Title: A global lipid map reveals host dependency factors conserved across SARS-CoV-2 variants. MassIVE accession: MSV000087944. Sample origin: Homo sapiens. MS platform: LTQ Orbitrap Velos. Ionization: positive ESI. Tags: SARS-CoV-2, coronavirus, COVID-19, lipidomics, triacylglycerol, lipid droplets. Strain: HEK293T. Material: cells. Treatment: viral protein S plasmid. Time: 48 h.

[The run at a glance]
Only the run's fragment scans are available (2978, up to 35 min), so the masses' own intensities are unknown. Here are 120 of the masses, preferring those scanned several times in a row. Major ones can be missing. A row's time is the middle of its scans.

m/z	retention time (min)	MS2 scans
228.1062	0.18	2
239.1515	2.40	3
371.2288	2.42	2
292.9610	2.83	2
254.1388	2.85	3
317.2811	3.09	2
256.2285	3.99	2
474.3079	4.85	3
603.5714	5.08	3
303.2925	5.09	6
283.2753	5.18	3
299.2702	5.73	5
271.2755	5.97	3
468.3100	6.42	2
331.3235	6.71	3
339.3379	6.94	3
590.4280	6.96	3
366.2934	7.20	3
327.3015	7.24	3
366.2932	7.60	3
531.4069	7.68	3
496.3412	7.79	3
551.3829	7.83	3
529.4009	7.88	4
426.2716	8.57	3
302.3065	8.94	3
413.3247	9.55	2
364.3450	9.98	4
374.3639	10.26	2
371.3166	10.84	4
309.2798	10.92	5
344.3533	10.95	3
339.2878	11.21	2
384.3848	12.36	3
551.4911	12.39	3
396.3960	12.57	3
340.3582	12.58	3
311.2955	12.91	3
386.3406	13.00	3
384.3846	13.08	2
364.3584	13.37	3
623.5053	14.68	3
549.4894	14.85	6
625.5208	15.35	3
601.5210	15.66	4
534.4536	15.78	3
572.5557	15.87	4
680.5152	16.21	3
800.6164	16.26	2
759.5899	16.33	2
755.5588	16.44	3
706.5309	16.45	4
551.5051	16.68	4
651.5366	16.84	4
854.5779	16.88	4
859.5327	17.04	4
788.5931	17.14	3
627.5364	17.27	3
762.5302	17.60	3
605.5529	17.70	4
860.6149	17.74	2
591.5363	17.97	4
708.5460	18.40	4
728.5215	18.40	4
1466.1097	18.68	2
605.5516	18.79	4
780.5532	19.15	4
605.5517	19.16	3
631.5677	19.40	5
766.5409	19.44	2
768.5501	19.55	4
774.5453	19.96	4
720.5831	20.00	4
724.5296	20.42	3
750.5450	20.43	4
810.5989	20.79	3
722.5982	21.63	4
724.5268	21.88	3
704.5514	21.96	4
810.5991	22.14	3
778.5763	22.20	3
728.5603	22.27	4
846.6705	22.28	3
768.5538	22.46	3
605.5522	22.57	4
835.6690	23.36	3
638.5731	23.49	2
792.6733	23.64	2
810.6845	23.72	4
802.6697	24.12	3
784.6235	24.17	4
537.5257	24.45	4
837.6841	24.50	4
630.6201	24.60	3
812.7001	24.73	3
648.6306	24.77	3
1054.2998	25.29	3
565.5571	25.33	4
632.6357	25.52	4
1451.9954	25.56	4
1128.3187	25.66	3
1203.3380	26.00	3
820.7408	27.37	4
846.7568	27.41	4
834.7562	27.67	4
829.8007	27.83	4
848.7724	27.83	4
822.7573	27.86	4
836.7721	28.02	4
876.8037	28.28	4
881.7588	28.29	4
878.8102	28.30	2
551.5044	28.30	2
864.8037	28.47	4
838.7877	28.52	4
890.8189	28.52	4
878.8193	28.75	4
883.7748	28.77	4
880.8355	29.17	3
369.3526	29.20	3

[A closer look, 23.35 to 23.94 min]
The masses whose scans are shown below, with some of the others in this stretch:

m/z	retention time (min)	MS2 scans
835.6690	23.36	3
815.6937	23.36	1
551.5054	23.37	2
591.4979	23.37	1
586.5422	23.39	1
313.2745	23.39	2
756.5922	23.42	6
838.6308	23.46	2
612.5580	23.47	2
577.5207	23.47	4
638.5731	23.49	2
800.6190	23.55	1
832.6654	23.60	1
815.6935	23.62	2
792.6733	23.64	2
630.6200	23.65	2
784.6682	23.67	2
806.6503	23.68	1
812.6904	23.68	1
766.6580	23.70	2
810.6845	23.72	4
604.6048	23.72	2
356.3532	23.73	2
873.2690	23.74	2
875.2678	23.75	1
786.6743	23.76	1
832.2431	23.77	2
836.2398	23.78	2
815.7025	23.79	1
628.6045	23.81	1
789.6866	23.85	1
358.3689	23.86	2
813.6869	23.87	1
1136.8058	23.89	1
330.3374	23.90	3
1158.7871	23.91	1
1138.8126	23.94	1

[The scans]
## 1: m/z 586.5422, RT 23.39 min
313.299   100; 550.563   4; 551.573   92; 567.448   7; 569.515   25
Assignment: Ion formula C35H72NO5+; adduct and structure open. Confidence 0.95. Likely class: Glycerolipids.
Assigned peaks:
- 569.515 C35H69O5+ (loss of NH3)

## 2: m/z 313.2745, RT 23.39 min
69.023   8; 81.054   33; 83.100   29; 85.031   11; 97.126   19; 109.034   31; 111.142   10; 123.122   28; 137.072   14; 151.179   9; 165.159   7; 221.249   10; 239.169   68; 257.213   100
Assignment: Ion formula C19H37O3+; adduct and structure open. Possibly formed in the source. Much of the strong signal is not assigned to this ion.

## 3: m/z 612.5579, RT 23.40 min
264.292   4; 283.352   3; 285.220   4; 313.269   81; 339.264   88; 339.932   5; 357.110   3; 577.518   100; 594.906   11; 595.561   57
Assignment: Likely formula C37H70O5 ([M+NH4]+, ion C37H74NO5+). Much of the strong signal is not assigned to this ion.

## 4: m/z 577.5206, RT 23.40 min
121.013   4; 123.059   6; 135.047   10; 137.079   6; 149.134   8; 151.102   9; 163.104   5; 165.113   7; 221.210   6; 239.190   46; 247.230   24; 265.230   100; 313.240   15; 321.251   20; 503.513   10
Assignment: Tentative composition C37H69O4+. Much of the strong signal is not assigned to this ion.

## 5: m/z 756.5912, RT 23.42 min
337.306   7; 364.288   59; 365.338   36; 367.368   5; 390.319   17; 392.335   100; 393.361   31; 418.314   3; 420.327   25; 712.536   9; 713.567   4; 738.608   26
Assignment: Tentative composition C43H83NO7P+. This scan alone may not settle the call.

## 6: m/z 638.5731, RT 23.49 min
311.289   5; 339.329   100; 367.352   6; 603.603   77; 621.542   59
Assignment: Likely inorganic or metal-containing ion. Confidence 0.80.

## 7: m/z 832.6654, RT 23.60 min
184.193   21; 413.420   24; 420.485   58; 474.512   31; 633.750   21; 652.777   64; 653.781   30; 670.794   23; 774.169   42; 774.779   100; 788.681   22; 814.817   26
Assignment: Tentative composition C48H91NNaO8+. Another ion of the same compound would help confirm this.

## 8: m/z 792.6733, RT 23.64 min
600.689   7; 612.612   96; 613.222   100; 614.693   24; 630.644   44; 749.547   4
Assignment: Tentative composition C48H90NO7+.

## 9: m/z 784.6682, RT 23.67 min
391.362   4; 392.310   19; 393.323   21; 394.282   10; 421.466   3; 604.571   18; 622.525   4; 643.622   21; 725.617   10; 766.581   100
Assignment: Tentative composition C46H90NO8+. This scan alone may not settle the call. Much of the strong signal is not assigned to this ion.

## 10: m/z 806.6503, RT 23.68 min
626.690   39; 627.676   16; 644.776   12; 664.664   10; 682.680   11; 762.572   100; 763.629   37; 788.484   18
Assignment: Tentative composition C46H89NNaO8+. Another ion of the same compound would help confirm this.

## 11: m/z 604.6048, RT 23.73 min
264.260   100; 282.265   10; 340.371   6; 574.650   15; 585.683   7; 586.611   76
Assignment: Ion formula C40H78NO2+; adduct and structure open. This scan alone may not settle the call. Much of the strong signal is not assigned to this ion.

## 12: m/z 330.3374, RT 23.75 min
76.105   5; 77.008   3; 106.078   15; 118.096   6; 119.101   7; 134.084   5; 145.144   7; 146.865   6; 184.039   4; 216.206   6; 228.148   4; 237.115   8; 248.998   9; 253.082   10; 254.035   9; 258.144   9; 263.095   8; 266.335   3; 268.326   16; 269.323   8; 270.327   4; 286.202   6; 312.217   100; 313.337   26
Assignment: Tentative composition C20H44NO2+. Much of the strong signal is not assigned to this ion.

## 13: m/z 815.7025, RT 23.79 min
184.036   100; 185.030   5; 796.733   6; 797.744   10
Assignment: Tentative composition C47H96N2O6P+.

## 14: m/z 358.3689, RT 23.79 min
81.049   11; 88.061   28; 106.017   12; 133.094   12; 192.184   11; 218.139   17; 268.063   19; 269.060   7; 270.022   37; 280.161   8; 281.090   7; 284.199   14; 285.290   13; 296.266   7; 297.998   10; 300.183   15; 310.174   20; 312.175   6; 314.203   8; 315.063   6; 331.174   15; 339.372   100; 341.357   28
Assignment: Tentative composition C22H48NO2+.

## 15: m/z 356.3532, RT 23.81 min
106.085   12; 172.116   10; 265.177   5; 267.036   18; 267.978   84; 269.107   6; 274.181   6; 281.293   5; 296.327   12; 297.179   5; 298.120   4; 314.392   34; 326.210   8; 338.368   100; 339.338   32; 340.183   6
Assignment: Ion formula C22H46NO2+; adduct and structure open. Much of the strong signal is not assigned to this ion.

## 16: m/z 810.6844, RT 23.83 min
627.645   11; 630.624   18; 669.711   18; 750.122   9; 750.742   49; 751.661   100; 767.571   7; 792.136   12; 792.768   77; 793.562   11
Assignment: Tentative composition C48H92NO8+.

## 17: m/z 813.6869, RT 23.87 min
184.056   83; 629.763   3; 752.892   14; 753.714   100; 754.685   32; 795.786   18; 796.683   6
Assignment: Tentative composition C47H94N2O6P+. This scan alone may not settle the call.

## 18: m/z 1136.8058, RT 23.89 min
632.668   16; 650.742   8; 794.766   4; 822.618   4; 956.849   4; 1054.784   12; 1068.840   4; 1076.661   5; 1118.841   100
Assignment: Tentative composition C60H114NO18+. This scan alone may not settle the call. Much of the strong signal is not assigned to this ion.

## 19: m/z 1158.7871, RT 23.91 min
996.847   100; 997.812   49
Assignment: Tentative composition C60H113NNaO18+. Another ion of the same compound would help confirm this.

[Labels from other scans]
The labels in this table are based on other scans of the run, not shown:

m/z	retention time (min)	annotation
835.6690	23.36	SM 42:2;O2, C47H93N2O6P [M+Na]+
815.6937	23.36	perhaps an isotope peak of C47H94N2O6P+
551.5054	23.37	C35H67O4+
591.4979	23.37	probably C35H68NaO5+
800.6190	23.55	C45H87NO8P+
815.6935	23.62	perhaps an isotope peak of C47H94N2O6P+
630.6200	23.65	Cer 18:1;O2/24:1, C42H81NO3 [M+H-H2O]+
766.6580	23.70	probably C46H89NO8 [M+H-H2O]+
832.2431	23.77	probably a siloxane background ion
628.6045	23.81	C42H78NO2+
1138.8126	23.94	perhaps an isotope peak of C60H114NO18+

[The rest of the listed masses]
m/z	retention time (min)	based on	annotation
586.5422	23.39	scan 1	C35H72NO5+
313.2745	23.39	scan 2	probably C19H37O3+ (the spectrum may be mixed)
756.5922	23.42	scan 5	tentatively C43H83NO7P+
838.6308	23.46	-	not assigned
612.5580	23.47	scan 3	probably C37H70O5 [M+NH4]+ (the spectrum may be mixed)
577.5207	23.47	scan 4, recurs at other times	tentatively C37H69O4+ (the spectrum may be mixed) (perhaps background, or a peak's tail)
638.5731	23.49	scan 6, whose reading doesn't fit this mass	not assigned
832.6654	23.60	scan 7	tentatively C48H91NNaO8+
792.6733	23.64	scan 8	tentatively C48H90NO7+
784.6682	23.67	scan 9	tentatively C46H90NO8+ (the spectrum may be mixed)
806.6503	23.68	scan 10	tentatively C46H89NNaO8+
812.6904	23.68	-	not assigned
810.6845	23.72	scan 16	tentatively C48H92NO8+
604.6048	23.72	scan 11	probably C40H78NO2+ (the spectrum may be mixed)
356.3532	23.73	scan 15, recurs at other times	probably C22H46NO2+ (the spectrum may be mixed) (perhaps background, or a peak's tail)
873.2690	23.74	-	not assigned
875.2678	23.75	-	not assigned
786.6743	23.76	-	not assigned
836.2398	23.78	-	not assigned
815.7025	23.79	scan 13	tentatively C47H96N2O6P+
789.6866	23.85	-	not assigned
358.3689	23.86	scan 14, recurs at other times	tentatively C22H48NO2+ (perhaps background, or a peak's tail)
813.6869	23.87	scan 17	tentatively C47H94N2O6P+
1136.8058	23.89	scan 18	tentatively C60H114NO18+ (the spectrum may be mixed)
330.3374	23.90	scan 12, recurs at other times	tentatively C20H44NO2+ (the spectrum may be mixed) (perhaps background, or a peak's tail)
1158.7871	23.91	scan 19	tentatively C60H113NNaO18+